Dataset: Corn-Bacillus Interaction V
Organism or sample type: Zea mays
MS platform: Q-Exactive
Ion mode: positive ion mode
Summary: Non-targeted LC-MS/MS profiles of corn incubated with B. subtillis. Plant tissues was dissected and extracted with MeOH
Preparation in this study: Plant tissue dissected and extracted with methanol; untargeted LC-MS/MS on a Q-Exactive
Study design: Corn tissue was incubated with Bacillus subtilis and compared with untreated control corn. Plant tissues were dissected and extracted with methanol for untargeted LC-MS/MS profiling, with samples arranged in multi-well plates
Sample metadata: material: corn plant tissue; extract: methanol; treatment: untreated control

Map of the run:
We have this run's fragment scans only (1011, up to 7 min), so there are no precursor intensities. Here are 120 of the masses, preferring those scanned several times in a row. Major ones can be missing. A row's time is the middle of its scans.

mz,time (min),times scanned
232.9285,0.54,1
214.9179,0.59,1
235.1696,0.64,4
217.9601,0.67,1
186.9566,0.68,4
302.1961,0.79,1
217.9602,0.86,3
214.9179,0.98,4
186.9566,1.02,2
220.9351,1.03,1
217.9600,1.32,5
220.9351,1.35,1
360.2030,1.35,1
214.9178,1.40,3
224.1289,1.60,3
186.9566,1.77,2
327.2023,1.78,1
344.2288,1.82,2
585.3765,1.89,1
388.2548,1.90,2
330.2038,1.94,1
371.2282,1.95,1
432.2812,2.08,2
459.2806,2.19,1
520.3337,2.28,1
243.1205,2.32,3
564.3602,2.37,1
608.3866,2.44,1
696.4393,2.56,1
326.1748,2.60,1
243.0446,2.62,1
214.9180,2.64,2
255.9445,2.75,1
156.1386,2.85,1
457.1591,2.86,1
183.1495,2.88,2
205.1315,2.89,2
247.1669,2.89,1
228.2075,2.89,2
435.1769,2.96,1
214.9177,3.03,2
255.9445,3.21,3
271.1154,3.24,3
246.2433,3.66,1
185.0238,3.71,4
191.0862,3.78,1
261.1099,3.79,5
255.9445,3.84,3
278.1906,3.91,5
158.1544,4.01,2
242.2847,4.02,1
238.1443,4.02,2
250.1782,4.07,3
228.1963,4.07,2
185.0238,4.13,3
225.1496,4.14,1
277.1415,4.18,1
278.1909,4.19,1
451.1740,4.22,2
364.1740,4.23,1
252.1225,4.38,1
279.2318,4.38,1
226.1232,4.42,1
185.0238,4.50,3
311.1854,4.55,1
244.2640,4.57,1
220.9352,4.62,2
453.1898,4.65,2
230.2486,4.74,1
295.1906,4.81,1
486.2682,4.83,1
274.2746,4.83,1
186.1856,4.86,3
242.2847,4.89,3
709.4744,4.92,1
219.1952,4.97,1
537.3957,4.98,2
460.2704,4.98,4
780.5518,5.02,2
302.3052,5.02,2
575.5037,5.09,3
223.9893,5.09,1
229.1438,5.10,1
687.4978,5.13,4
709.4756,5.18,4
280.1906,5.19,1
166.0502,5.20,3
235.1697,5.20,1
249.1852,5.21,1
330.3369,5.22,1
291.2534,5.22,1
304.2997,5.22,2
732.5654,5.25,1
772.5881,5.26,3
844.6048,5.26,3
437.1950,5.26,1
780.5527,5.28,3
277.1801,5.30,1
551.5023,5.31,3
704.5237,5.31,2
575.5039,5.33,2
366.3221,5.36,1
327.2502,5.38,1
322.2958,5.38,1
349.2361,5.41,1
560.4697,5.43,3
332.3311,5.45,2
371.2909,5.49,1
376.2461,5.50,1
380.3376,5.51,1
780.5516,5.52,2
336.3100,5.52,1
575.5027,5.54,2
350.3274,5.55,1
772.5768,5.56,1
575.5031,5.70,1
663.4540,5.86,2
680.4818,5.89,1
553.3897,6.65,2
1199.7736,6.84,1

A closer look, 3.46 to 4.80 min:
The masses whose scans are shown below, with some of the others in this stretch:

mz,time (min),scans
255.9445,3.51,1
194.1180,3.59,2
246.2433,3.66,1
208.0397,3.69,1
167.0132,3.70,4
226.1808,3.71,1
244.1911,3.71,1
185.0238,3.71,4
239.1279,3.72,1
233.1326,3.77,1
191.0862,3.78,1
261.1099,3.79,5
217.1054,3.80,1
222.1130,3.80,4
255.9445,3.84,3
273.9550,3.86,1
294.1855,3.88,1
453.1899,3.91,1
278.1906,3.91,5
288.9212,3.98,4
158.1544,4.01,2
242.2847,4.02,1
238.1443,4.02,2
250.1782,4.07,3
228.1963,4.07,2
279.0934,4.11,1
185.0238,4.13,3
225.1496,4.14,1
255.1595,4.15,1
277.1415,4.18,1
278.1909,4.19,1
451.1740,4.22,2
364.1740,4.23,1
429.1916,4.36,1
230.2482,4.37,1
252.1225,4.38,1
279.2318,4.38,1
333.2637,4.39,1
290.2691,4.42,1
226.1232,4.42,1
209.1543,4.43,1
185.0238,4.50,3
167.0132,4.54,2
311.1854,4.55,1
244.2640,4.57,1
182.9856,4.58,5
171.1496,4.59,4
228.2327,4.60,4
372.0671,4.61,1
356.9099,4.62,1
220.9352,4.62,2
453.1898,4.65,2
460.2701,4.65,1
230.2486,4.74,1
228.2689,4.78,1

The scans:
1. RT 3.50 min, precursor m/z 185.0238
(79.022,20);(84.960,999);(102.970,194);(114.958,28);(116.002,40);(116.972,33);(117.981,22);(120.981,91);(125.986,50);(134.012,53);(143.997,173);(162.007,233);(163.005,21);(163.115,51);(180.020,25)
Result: Reads as calcium adduct ion (CaC5H9N2O3+).

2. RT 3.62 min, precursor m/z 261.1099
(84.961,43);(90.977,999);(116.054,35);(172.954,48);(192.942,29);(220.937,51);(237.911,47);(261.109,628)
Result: Likely inorganic or metal-containing ion.

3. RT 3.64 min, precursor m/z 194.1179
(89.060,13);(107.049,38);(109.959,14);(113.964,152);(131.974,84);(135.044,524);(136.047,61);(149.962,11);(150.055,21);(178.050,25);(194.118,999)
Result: Ion formula probably C11H16NO2+.
Fragment ions: 107.049 C7H7O+ | 135.044 C8H7O2+ | 150.055 C8H8NO2+ | 194.118 C11H16NO2+ (precursor)

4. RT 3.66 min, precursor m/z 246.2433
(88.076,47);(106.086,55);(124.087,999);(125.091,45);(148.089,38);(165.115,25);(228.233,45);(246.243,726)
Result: Ion formula C14H32NO2+; adduct and structure open.

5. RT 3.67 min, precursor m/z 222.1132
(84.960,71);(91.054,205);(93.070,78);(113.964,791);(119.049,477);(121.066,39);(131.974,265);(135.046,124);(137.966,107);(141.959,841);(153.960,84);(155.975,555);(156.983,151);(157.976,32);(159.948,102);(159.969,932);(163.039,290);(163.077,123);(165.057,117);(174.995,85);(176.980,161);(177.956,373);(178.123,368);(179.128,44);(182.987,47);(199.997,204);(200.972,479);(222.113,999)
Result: Ion formula probably C12H16NO3+. This scan alone may not settle the call. Much of the strong signal is not assigned to this ion.

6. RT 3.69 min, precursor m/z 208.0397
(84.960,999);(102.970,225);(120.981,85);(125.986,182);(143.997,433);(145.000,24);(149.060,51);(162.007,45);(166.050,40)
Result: Reads as calcium adduct ion (CaC7H10N3O2+).

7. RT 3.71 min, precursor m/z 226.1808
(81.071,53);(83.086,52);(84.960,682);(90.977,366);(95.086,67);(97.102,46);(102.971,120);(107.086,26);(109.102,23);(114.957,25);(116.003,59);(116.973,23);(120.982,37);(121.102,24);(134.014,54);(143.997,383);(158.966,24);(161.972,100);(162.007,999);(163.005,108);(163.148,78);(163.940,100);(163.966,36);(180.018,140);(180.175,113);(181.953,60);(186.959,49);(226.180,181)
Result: Ion formula probably C13H24NO2+. This scan alone may not settle the call. Much of the strong signal is not assigned to this ion.

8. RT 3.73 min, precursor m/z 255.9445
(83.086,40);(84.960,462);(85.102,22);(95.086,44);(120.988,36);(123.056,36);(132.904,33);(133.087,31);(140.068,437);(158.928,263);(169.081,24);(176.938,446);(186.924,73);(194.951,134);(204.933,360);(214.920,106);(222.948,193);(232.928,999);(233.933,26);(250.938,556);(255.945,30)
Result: Likely inorganic or metal-containing ion.

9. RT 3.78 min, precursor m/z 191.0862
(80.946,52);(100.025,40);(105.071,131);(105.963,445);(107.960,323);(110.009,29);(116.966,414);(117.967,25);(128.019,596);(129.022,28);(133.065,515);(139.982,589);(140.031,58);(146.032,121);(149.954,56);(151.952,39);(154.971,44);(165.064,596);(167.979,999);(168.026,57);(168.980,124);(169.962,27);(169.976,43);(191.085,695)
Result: Ion formula probably C15H11+. May be an in-source fragment. Much of the strong signal is not assigned to this ion.

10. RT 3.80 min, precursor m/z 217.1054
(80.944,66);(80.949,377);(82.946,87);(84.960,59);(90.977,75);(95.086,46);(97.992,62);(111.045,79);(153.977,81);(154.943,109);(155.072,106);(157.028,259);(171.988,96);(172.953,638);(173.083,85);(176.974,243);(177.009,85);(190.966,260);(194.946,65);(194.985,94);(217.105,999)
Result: Ion formula probably C9H14N4NaO+. This spectrum alone may not be enough to confirm it. Much of the strong signal is not assigned to this ion.

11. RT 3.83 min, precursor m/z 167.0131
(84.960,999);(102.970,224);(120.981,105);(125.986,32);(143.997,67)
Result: Likely inorganic or metal-containing ion.

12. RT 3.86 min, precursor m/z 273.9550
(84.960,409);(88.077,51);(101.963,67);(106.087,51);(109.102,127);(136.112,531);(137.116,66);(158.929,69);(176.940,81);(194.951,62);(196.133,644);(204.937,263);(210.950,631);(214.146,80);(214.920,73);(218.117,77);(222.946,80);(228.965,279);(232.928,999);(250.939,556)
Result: Likely inorganic or metal-containing ion.

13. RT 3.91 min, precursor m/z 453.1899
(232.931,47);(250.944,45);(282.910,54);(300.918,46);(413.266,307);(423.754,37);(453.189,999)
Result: Ion formula probably C24H30NaO7+. Another ion of the same compound would help confirm this.

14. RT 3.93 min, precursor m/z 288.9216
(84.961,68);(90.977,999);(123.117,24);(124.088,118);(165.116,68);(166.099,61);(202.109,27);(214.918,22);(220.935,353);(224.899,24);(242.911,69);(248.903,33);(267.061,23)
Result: Likely inorganic or metal-containing ion.

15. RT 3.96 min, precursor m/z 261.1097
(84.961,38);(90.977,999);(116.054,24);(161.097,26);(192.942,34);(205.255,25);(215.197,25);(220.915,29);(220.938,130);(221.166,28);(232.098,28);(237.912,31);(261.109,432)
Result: Likely inorganic or metal-containing ion.

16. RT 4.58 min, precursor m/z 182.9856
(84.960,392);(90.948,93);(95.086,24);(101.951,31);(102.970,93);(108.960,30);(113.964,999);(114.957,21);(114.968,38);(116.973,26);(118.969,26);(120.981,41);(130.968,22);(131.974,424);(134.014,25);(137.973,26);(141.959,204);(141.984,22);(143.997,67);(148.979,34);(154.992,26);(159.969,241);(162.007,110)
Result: Likely inorganic or metal-containing ion.

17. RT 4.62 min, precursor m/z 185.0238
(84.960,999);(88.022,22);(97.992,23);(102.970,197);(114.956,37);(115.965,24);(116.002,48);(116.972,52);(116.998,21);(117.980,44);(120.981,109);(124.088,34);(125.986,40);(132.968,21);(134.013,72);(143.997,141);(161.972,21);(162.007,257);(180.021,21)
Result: Reads as calcium adduct ion (CaC5H9N2O3+).

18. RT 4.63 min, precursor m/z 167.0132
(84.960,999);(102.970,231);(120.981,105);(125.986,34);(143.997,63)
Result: Likely inorganic or metal-containing ion.

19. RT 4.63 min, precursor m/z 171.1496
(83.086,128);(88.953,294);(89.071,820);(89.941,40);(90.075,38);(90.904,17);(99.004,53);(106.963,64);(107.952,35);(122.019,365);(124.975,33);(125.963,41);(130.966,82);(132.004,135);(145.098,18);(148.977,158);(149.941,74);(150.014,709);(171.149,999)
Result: Ion formula probably C9H19N2O+. This spectrum alone may not be enough to confirm it.

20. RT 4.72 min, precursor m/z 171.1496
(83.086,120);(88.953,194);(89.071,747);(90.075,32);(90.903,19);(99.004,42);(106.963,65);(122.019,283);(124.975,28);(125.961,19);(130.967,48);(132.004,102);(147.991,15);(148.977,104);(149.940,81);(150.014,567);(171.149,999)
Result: Ion formula probably C9H19N2O+. This scan alone may not settle the call.

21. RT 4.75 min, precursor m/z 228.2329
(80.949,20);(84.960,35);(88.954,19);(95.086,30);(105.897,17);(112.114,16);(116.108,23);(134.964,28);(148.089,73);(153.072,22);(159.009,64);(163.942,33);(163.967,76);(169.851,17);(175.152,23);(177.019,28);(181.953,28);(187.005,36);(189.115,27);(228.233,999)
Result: Ion formula probably C14H30NO+. This scan alone may not settle the call.

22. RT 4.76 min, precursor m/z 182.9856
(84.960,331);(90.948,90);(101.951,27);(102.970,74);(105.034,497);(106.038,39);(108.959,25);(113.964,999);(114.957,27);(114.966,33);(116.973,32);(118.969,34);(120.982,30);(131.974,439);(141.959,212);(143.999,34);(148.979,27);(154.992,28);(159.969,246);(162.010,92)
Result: Likely inorganic or metal-containing ion.

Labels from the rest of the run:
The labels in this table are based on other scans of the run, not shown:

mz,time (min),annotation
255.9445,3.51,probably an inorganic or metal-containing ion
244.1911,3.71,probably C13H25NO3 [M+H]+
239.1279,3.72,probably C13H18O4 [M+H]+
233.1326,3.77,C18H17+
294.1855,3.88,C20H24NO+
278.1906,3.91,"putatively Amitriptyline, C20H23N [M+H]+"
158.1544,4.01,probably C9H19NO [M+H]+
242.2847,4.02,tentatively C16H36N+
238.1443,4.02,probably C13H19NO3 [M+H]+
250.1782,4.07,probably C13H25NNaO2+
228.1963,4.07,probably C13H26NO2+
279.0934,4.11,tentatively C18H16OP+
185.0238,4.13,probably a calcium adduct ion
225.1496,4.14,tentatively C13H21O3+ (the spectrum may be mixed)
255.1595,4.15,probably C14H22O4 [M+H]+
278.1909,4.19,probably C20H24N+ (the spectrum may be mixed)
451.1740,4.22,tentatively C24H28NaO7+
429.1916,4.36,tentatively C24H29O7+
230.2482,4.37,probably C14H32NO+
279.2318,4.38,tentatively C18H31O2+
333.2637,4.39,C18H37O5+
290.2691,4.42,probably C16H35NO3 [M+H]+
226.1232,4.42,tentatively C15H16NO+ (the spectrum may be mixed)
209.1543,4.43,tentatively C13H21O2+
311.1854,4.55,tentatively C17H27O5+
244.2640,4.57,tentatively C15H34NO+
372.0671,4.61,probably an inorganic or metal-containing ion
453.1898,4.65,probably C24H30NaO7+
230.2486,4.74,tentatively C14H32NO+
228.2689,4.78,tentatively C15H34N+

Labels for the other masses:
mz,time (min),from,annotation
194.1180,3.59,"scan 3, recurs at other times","tentatively C11H16NO2+ (perhaps background, or a peak's tail)"
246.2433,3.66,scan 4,probably C14H32NO2+
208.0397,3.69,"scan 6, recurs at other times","probably a calcium adduct ion (perhaps background, or a peak's tail)"
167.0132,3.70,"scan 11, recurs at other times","probably an inorganic or metal-containing ion (perhaps background, or a peak's tail)"
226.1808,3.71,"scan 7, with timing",probably [M+H-H2O]+ of the molecule that gives 244.1911 (C13H25NO3)
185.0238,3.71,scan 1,probably a calcium adduct ion
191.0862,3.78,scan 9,tentatively C15H11+ (the spectrum may be mixed)
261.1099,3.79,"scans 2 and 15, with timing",probably [M+Na]+ of the molecule that gives 239.1279 (C13H18O4)
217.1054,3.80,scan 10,tentatively C9H14N4NaO+ (the spectrum may be mixed)
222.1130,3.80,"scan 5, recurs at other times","tentatively C12H16NO3+ (the spectrum may be mixed) (perhaps background, or a peak's tail)"
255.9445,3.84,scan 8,probably an inorganic or metal-containing ion
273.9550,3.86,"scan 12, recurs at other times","probably an inorganic or metal-containing ion (perhaps background, or a peak's tail)"
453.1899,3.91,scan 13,tentatively C24H30NaO7+
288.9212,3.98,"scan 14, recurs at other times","probably an inorganic or metal-containing ion (perhaps background, or a peak's tail)"
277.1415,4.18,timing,probably [M+Na]+ of the molecule that gives 255.1595 (C14H22O4)
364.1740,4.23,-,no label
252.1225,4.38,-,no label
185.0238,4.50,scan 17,probably a calcium adduct ion
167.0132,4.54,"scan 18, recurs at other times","probably an inorganic or metal-containing ion (perhaps background, or a peak's tail)"
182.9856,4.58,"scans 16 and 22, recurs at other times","probably an inorganic or metal-containing ion (perhaps background, or a peak's tail)"
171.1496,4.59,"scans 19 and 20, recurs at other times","tentatively C9H19N2O+ (perhaps background, or a peak's tail)"
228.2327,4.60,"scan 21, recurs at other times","tentatively C14H30NO+ (perhaps background, or a peak's tail)"
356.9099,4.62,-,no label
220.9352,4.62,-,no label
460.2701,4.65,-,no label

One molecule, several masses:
- At 3.71 min, 2 masses probably come from one molecule, C13H25NO3: 244.1911 [M+H]+ and 226.1808 [M+H-H2O]+.
- At 3.72 min, 2 masses probably come from one molecule, C13H18O4: 239.1279 [M+H]+ and 261.1099 [M+Na]+.
- At 4.15 min, 2 masses probably come from one molecule, C14H22O4: 255.1595 [M+H]+ and 277.1415 [M+Na]+.